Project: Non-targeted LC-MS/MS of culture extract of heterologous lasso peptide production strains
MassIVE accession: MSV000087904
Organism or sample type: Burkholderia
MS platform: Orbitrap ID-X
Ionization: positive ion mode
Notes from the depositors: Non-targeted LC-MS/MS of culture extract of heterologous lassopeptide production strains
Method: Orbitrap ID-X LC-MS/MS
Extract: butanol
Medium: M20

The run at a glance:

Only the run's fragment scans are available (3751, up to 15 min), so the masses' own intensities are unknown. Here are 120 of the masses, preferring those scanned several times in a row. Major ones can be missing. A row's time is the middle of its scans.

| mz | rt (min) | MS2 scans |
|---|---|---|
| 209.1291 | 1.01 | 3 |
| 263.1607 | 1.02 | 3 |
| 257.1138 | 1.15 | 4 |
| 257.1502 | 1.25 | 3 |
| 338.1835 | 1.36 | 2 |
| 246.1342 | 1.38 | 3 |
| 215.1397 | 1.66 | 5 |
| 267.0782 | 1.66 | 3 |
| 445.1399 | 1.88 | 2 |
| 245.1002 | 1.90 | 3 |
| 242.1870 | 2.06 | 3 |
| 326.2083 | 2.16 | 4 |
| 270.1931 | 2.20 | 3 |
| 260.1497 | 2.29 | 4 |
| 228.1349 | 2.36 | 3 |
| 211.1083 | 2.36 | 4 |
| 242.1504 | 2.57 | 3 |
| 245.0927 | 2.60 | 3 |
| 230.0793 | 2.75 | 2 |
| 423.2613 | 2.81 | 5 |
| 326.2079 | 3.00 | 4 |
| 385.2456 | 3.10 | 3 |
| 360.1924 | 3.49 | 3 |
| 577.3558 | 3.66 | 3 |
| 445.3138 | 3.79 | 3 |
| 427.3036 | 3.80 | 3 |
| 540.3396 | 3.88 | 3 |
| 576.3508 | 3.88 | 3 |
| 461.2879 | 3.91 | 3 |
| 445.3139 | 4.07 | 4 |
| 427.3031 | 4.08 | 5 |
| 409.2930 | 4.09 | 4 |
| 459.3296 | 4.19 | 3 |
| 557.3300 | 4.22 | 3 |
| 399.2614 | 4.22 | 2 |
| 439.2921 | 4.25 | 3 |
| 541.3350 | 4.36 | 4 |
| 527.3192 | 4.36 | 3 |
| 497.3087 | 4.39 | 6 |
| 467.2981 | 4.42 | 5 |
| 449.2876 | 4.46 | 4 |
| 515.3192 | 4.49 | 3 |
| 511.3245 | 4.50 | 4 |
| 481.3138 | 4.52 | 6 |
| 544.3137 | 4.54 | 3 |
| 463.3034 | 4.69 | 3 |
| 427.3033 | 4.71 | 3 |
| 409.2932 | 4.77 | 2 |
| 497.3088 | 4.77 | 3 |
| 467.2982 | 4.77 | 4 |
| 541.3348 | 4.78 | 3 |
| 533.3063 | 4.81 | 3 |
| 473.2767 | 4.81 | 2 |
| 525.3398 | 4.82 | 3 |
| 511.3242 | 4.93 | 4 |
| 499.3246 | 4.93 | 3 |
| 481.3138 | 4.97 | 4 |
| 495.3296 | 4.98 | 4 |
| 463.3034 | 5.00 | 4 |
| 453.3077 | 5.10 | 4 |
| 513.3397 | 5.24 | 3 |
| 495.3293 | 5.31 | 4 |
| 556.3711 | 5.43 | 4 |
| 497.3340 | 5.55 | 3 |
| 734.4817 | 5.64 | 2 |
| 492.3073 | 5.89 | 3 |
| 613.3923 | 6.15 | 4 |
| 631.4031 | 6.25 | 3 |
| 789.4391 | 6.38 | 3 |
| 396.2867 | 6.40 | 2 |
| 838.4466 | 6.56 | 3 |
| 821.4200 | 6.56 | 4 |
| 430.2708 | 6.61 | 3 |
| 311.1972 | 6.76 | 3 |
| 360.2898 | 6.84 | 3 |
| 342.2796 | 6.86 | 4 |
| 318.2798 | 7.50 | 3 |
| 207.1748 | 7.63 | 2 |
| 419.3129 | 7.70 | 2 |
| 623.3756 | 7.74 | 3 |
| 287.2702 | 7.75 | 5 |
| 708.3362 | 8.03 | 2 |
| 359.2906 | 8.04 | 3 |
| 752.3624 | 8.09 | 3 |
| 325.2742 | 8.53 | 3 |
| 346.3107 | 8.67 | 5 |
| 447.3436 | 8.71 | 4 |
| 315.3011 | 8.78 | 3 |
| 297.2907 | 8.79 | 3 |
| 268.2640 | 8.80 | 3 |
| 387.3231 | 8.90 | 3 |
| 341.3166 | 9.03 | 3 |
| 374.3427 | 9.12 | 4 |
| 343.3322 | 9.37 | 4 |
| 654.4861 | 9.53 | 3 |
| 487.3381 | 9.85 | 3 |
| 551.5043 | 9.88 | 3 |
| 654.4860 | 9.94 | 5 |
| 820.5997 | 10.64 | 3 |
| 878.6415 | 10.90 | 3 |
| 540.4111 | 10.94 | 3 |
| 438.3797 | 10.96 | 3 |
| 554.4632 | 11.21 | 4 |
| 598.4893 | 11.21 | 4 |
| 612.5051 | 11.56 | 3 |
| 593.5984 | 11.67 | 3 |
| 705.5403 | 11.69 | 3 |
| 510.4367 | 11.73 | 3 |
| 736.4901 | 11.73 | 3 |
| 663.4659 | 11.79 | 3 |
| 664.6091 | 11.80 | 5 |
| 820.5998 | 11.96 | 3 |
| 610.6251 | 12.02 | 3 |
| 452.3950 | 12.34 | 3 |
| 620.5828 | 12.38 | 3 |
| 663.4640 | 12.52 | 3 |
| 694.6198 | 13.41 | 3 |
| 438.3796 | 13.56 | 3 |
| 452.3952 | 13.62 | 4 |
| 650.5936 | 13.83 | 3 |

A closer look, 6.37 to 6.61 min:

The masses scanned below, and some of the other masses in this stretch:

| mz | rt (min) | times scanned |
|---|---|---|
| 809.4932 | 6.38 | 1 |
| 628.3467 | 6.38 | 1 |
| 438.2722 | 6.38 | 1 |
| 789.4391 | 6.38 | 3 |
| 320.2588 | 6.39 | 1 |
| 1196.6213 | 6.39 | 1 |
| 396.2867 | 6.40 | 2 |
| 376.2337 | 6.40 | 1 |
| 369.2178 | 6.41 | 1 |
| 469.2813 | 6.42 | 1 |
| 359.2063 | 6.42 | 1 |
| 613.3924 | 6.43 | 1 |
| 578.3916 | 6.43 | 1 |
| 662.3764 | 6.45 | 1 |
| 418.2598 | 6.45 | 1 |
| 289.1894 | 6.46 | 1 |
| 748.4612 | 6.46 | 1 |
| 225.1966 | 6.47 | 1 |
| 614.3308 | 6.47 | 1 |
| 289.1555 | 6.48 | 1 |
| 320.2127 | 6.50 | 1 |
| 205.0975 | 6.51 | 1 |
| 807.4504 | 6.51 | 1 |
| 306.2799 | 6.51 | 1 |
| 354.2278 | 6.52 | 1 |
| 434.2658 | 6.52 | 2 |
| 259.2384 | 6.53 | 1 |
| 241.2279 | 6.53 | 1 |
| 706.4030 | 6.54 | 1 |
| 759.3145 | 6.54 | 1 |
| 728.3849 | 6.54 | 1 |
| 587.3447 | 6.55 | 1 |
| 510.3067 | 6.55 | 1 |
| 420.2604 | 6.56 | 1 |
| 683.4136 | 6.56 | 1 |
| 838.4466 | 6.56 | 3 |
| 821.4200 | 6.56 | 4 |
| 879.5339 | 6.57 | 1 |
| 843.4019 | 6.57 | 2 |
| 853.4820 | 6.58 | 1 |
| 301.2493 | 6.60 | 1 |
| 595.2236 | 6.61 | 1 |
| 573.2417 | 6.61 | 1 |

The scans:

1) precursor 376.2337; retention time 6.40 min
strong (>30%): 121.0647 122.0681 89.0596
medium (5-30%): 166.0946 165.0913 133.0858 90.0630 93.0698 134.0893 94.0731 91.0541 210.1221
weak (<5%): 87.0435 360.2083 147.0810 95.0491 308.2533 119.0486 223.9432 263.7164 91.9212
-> [M+NH4]+ of C18H30O7; best candidate, uncertain: OCCOCCOCCOCCOCCOCCOc1ccccc1. Confidence 0.50.
Candidates for C18H30O7 [M+NH4]+, with the chance of each:
- OCCOCCOCCOCCOCCOCCOc1ccccc1, p=0.50
- not listed, p=0.50
Peak formulas, by exact mass:
- m/z 87.0435 C4H7O2+
- m/z 89.0596 C4H9O2+
- m/z 91.0541 C7H7+
- m/z 93.0698 C7H9+
- m/z 95.0491 C6H7O+
- m/z 119.0486 C8H7O+
- m/z 121.0647 C8H9O+
- m/z 133.0858 C6H13O3+
- m/z 147.0810 C10H11O+
- m/z 165.0913 C10H13O2+

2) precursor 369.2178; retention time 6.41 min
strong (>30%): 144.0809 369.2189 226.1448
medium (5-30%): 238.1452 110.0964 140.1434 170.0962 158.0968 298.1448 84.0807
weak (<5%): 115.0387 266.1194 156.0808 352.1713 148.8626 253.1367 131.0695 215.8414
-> Level 3: C22H28N2O3 | [M+H]+ | Hirsutine or isomer | O=C(OC)C(=COC)C1CC2c3[nH]c4ccccc4c3CCN2CC1CC.
Peak formulas, by exact mass:
- m/z 84.0807 C5H10N+
- m/z 110.0964 C7H12N+
- m/z 115.0387 C5H7O3+
- m/z 144.0809 C10H10N+
- m/z 156.0808 C11H10N+
- m/z 158.0968 C11H12N+
- m/z 170.0962 C12H12N+ (C10H17NO3 lost)
- m/z 226.1448 C12H20NO3+ (C10H9N lost)
- m/z 298.1448 C18H20NO3+ (C4H9N lost)
- m/z 369.2189 C22H29N2O3+ (precursor)

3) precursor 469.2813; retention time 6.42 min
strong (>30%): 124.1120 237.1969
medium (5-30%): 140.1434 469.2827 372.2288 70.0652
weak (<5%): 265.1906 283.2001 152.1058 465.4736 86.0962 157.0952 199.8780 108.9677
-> Small ions: 140.1434 C9H18N+, 124.1120 C8H14N+, 70.0652 C4H8N+. Ranked ion formulas (unconfirmed): C26H37N4O4+ 0.11. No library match.

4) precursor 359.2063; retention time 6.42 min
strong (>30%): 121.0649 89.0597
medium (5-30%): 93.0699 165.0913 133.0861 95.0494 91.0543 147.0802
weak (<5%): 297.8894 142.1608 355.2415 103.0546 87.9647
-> Elutes with scan 1, and the two masses fit one molecule, C18H30O7, as [M+NH4]+ there and [M+H]+ here. [M+H]+ of C18H30O7; best candidate, uncertain: OCCOCCOCCOCCOCCOCCOc1ccccc1. Confidence 0.68.
Candidates for C18H30O7 [M+H]+, with the chance of each:
- OCCOCCOCCOCCOCCOCCOc1ccccc1, p=0.68
- not listed, p=0.32
Peak formulas, by exact mass:
- m/z 89.0597 C4H9O2+
- m/z 91.0543 C7H7+
- m/z 93.0699 C7H9+
- m/z 95.0494 C6H7O+
- m/z 121.0649 C8H9O+
- m/z 133.0861 C6H13O3+
- m/z 147.0802 C10H11O+
- m/z 165.0913 C10H13O2+ (C8H18O5 lost)

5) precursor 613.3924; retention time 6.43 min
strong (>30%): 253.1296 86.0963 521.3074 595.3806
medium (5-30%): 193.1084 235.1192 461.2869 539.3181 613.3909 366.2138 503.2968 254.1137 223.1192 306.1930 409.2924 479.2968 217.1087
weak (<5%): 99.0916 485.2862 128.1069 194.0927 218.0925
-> Mass differences fit H2O to 595.3806. Small ions: 86.0963 C5H12N+. Commonly read as 86.0963 (leucine or isoleucine immonium), though other structures fit. Formula: undetermined. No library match.

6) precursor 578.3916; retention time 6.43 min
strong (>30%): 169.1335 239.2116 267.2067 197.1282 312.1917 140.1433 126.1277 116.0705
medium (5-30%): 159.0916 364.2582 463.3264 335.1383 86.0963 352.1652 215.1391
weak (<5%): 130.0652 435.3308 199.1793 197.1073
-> C30H52N5O6+; most likely C30H51N5O6 as [M+H]+. No structure assigned. Confidence 0.97.
Peak formulas, by exact mass:
- m/z 86.0963 C5H12N+
- m/z 116.0705 C5H10NO2+
- m/z 126.1277 C8H16N+
- m/z 140.1433 C9H18N+
- m/z 159.0916 C10H11N2+
- m/z 169.1335 C9H17N2O+
- m/z 197.1282 C10H17N2O2+
- m/z 215.1391 C10H19N2O3+
- m/z 239.2116 C14H27N2O+
- m/z 267.2067 C15H27N2O2+
- m/z 312.1917 C15H26N3O4+
- m/z 364.2582 C20H34N3O3+
- m/z 463.3264 C25H43N4O4+ (C5H9NO2 lost)

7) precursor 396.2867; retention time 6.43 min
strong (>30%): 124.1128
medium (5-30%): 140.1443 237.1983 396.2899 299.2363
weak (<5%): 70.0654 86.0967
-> C21H38N3O4+; most likely C21H37N3O4 as [M+H]+. No structure assigned. Confidence 0.73.
Peak formulas, by exact mass:
- m/z 124.1128 C8H14N+
- m/z 140.1443 C9H18N+
- m/z 396.2899 C21H38N3O4+ (precursor)

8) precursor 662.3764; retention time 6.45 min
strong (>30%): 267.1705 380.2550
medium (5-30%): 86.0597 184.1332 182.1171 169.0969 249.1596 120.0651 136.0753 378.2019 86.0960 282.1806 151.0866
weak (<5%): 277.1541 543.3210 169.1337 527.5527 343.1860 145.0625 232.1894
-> Small ions: 151.0866 C8H11N2O+, 120.0651 C4H10NO3+, 86.0960 C5H12N+, 86.0597 C4H8NO+. Formula: undetermined. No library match.

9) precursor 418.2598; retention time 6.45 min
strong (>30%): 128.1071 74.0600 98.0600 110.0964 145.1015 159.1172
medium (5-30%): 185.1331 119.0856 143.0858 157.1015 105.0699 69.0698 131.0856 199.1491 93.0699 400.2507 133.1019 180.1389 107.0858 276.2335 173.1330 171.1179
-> C24H36NO5+; most likely C24H35NO5 as [M+H]+. No structure assigned. Confidence 0.81.
Candidates for C24H35NO5 [M+H]+, with the chance of each:
- CC(C=CC1CC(C)=CC(=O)O1)=CCC1OC(C)C(NC(=O)C=CC(C)O)CC1C (in silico), p=0.09
- CC(=O)C=CC(=O)NC1CC(C)C(CC=C(C)C=CC2CC3(CCO2)CO3)OC1C, p=0.09
- not listed, p=0.82
Peak formulas, by exact mass:
- m/z 69.0698 C5H9+
- m/z 74.0600 C3H8NO+
- m/z 93.0699 C7H9+
- m/z 98.0600 C5H8NO+
- m/z 105.0699 C8H9+
- m/z 107.0858 C8H11+
- m/z 110.0964 C7H12N+
- m/z 119.0856 C9H11+
- m/z 128.1071 C7H14NO+
- m/z 131.0856 C10H11+
- m/z 133.1019 C10H13+
- m/z 143.0858 C11H11+
- m/z 145.1015 C11H13+
- m/z 157.1015 C12H13+
- m/z 159.1172 C12H15+
- m/z 173.1330 C13H17+
- m/z 180.1389 C11H18NO+
- m/z 185.1331 C14H17+
- m/z 199.1491 C15H19+
- m/z 276.2335 C18H30NO+ (C6H6O4 lost)

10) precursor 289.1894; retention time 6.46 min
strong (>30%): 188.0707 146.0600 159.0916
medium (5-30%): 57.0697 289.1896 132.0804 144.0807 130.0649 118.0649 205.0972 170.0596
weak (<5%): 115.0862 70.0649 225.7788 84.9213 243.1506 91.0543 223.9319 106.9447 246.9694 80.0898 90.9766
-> The ion is C15H26N2NaO2+. Another ion of the same compound would help confirm this. Much of the strong signal is not assigned to this ion.

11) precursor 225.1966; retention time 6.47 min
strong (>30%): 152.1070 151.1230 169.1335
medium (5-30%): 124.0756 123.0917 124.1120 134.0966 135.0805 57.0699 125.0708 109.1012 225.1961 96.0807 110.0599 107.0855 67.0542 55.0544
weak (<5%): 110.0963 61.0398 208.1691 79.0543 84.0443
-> C13H25N2O+; most likely C13H24N2O as [M+H]+. No structure assigned. Confidence 0.85.
Peak formulas, by exact mass:
- m/z 55.0544 C4H7+ (C9H18N2O lost)
- m/z 57.0699 C4H9+ (C9H16N2O lost)
- m/z 67.0542 C5H7+ (C8H18N2O lost)
- m/z 96.0807 C6H10N+ (C7H15NO lost)
- m/z 107.0855 C8H11+ (C5H14N2O lost)
- m/z 109.1012 C8H13+ (C5H12N2O lost)
- m/z 110.0599 C6H8NO+ (C7H17N lost)
- m/z 110.0963 C7H12N+ (C6H13NO lost)
- m/z 123.0917 C7H11N2+ (C6H14O lost)
- m/z 124.0756 C7H10NO+ (C6H15N lost)
- m/z 124.1120 C8H14N+ (C5H11NO lost)
- m/z 125.0708 C6H9N2O+ (C7H16 lost)
- m/z 151.1230 C9H15N2+ (C4H10O lost)
- m/z 152.1070 C9H14NO+ (C4H11N lost)
- m/z 169.1335 C9H17N2O+ (C4H8 lost)
- m/z 225.1961 C13H25N2O+ (precursor)

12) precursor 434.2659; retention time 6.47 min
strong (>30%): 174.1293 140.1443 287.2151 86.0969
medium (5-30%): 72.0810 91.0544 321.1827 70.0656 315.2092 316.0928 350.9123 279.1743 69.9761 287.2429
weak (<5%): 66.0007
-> Small ions: 91.0544 C7H7+, 86.0969 C5H12N+, 72.0810 C4H10N+, 70.0656 C4H8N+. Commonly read as 86.0969 (leucine or isoleucine immonium), though other structures fit. Formula: undetermined. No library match.

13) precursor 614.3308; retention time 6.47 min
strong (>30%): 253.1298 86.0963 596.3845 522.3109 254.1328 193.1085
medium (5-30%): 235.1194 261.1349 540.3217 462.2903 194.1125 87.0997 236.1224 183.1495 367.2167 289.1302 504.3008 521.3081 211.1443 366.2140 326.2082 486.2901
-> Small ions: 86.0963 C5H12N+. Commonly read as 86.0963 (leucine or isoleucine immonium), though other structures fit. Formula: undetermined. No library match.

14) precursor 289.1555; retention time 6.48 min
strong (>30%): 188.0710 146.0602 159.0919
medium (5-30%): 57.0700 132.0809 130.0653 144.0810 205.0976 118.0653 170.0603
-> C16H20N2O3, seen as [M+H]+. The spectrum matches Trp-C5:0, CCCCC(=O)NC(Cc1c[nH]c2ccccc12)C(=O)O (MSI level 2).
Peak formulas, by exact mass:
- m/z 57.0700 C4H9+ (*CCCC)
- m/z 118.0653 C8H8N+ (*c1c[nH]c2ccccc12)
- m/z 130.0653 C9H8N+ indolylmethyl (quinolinium)
- m/z 132.0809 C9H10N+ (*Cc1c[nH]c2ccccc12)
- m/z 144.0810 C10H10N+ (C6H11NO3 lost)
- m/z 146.0602 C9H8NO+ (C7H13NO2 lost)
- m/z 159.0919 C10H11N2+ tryptophan immonium
- m/z 170.0603 C11H8NO+ (C5H13NO2 lost)
- m/z 188.0710 C11H10NO2+ (*C(Cc1c[nH]c2ccccc12)C(=O)O)
- m/z 205.0976 C11H13N2O2+ (*NC(Cc1c[nH]c2ccccc12)C(=O)O)

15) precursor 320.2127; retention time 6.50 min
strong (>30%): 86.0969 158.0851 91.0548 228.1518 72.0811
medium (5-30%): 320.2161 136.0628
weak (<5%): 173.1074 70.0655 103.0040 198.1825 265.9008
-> The ion is C21H26N3+. Confidence 0.99.
Peak formulas, by exact mass:
- m/z 70.0655 C4H8N+
- m/z 72.0811 C4H10N+
- m/z 86.0969 C5H12N+
- m/z 91.0548 C7H7+
- m/z 173.1074 C11H13N2+ (C10H13N lost)

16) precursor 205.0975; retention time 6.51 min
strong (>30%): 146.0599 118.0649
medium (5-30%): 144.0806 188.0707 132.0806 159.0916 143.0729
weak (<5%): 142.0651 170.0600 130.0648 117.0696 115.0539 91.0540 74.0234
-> C11H13N2O2+; most likely C11H12N2O2 as [M+H]+. No structure assigned. Confidence 0.98.
Peak formulas, by exact mass:
- m/z 118.0649 C8H8N+ (C3H5NO2 lost)
- m/z 130.0648 C9H8N+ (C2H5NO2 lost)
- m/z 132.0806 C9H10N+ (C2H3NO2 lost)
- m/z 142.0651 C10H8N+ (CH5NO2 lost)
- m/z 144.0806 C10H10N+ (CH3NO2 lost)
- m/z 146.0599 C9H8NO+ (C2H5NO lost)
- m/z 159.0916 C10H11N2+ (CH2O2 lost)
- m/z 170.0600 C11H8NO+ (H2O + NH3 lost)
- m/z 188.0707 C11H10NO2+ (NH3 lost)

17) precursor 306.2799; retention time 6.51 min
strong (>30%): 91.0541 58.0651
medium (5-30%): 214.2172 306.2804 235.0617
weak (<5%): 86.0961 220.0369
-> C20H36NO+; most likely C20H36NO as [M]+. No structure assigned. Confidence 0.84.
Candidates for C20H36NO [M]+, with the chance of each:
- CCCCCCCCCCCC[N+](C)(O)Cc1ccccc1 (in silico), p=0.07
- C[N+](C)(CCCCCCCCCCCO)Cc1ccccc1 (in silico), p=0.06
- not listed, p=0.87
Peak formulas, by exact mass:
- m/z 58.0651 C3H8N+
- m/z 91.0541 C7H7+
- m/z 214.2172 C13H28NO+ (C7H8 lost)
- m/z 306.2804 C20H36NO+ (precursor)

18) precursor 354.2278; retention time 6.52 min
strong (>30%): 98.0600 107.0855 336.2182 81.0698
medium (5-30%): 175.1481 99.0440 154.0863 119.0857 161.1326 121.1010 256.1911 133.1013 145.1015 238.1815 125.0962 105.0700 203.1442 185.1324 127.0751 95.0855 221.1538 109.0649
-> The ion is C19H32NO5+. Confidence 0.99.
Peak formulas, by exact mass:
- m/z 81.0698 C6H9+
- m/z 95.0855 C7H11+
- m/z 98.0600 C5H8NO+
- m/z 99.0440 C5H7O2+
- m/z 105.0700 C8H9+
- m/z 107.0855 C8H11+
- m/z 109.0649 C7H9O+
- m/z 119.0857 C9H11+
- m/z 121.1010 C9H13+
- m/z 125.0962 C8H13O+
- m/z 127.0751 C7H11O2+
- m/z 133.1013 C10H13+
- m/z 145.1015 C11H13+
- m/z 154.0863 C8H12NO2+
- m/z 161.1326 C12H17+ (C7H15NO5 lost)
- m/z 175.1481 C13H19+ (C6H13NO5 lost)
- m/z 185.1324 C14H17+
- m/z 221.1538 C14H21O2+ (C5H11NO3 lost)
- m/z 256.1911 C14H26NO3+ (C5H6O2 lost)
- m/z 336.2182 C19H30NO4+ (H2O lost)

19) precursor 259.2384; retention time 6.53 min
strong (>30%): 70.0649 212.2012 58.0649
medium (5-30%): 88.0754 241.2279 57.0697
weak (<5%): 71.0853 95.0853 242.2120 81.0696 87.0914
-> C14H31N2O2+; most likely C14H30N2O2 as [M+H]+. No structure assigned. Confidence 0.99.
Peak formulas, by exact mass:
- m/z 57.0697 C4H9+
- m/z 58.0649 C3H8N+
- m/z 70.0649 C4H8N+ (C10H23NO2 lost)
- m/z 71.0853 C5H11+ (C9H20N2O2 lost)
- m/z 88.0754 C4H10NO+ (C10H21NO lost)
- m/z 212.2012 C13H26NO+ (CH5NO lost)
- m/z 241.2279 C14H29N2O+ (H2O lost)

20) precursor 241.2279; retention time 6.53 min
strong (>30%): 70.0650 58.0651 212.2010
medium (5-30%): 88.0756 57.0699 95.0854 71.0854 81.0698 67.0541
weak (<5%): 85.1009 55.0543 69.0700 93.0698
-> Appears at about the same time as scan 19, and the two masses fit one molecule, C14H30N2O2, as [M+H]+ there and [M+H-H2O]+ here. That would make the ion C14H29N2O+.
Peak formulas, by exact mass:
- m/z 57.0699 C4H9+ (C10H20N2O lost)
- m/z 58.0651 C3H8N+ (C11H21NO lost)
- m/z 67.0541 C5H7+ (C9H22N2O lost)
- m/z 70.0650 C4H8N+ (C10H21NO lost)
- m/z 71.0854 C5H11+ (C9H18N2O lost)
- m/z 81.0698 C6H9+ (C8H20N2O lost)
- m/z 88.0756 C4H10NO+ (C10H19N lost)
- m/z 95.0854 C7H11+ (C7H18N2O lost)
- m/z 212.2010 C13H26NO+ (CH3N lost)

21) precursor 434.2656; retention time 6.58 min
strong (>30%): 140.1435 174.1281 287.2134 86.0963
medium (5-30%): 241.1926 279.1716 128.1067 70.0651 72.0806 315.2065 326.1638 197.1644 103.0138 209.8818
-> C23H36N3O5+; most likely C23H35N3O5 as [M+H]+. No structure assigned. Confidence 0.82. Class: Carboxylic acids and derivatives.
Peak formulas, by exact mass:
- m/z 70.0651 C4H8N+
- m/z 72.0806 C4H10N+
- m/z 86.0963 C5H12N+
- m/z 103.0138 C2H3N2O3+
- m/z 128.1067 C7H14NO+
- m/z 140.1435 C9H18N+
- m/z 174.1281 C12H16N+
- m/z 197.1644 C11H21N2O+
- m/z 279.1716 C15H23N2O3+ (C8H13NO2 lost)
- m/z 315.2065 C19H27N2O2+ (C4H9NO3 lost)

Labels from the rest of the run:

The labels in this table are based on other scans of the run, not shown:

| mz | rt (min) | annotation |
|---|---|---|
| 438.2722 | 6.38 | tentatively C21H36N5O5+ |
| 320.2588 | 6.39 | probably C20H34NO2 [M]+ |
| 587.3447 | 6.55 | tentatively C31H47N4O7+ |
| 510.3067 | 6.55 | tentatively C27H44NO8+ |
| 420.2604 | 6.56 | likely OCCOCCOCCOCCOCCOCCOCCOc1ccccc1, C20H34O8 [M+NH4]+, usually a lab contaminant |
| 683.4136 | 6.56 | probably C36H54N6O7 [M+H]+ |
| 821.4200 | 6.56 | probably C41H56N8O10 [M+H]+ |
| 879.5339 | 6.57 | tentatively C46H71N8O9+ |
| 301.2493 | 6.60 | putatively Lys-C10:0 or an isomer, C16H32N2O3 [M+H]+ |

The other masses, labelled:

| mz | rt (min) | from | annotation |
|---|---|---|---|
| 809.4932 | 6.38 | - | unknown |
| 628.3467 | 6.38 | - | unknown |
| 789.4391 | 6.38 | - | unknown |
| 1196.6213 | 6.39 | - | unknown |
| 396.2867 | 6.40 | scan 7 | probably C21H37N3O4 [M+H]+ |
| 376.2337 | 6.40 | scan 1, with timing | probably [M+NH4]+ of the molecule that gives 359.2063 (tentatively OCCOCCOCCOCCOCCOCCOc1ccccc1), usually a lab contaminant |
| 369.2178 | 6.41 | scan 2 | tentatively Hirsutine or an isomer, C22H28N2O3 [M+H]+ |
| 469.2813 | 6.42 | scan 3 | unknown |
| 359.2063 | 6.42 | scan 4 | tentatively OCCOCCOCCOCCOCCOCCOc1ccccc1, C18H30O7 [M+H]+, usually a lab contaminant |
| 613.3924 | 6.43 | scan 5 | unknown |
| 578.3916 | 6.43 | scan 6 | probably C30H51N5O6 [M+H]+ |
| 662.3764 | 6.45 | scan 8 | unknown |
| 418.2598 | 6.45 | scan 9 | probably C24H35NO5 [M+H]+ |
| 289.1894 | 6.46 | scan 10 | probably C15H26N2NaO2+ (the spectrum may be mixed) |
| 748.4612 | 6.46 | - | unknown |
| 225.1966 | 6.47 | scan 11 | probably C13H24N2O [M+H]+ |
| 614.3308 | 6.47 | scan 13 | unknown |
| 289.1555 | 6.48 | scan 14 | putatively Trp-C5:0, C16H20N2O3 [M+H]+ |
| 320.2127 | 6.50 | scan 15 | C21H26N3+ |
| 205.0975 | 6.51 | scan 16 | probably C11H12N2O2 [M+H]+ |
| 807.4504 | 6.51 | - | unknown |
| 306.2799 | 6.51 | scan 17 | probably C20H36NO [M]+ |
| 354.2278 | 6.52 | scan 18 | C19H32NO5+ |
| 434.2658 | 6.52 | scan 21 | probably C23H35N3O5 [M+H]+ |
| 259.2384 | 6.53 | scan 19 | probably C14H30N2O2 [M+H]+ |
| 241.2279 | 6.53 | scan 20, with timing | probably [M+H-H2O]+ of the molecule that gives 259.2384 (C14H30N2O2) |
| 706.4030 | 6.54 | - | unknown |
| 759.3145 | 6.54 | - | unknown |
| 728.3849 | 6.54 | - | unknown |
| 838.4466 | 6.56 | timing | probably [M+NH4]+ of the molecule that gives 821.4200 (C41H56N8O10) |
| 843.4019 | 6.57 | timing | probably [M+Na]+ of the molecule that gives 821.4200 (C41H56N8O10) |
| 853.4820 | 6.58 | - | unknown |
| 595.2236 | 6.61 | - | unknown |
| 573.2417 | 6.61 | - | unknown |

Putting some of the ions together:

- At 6.42 min, 2 masses probably come from one molecule, tentatively OCCOCCOCCOCCOCCOCCOc1ccccc1 (C18H30O7), usually a lab contaminant: 359.2063 [M+H]+ and 376.2337 [M+NH4]+.
- At 6.53 min, 2 masses probably come from one molecule, C14H30N2O2: 259.2384 [M+H]+ and 241.2279 [M+H-H2O]+.
- At 6.56 min, 3 masses probably come from one molecule, C41H56N8O10: 821.4200 [M+H]+, 843.4019 [M+Na]+ and 838.4466 [M+NH4]+.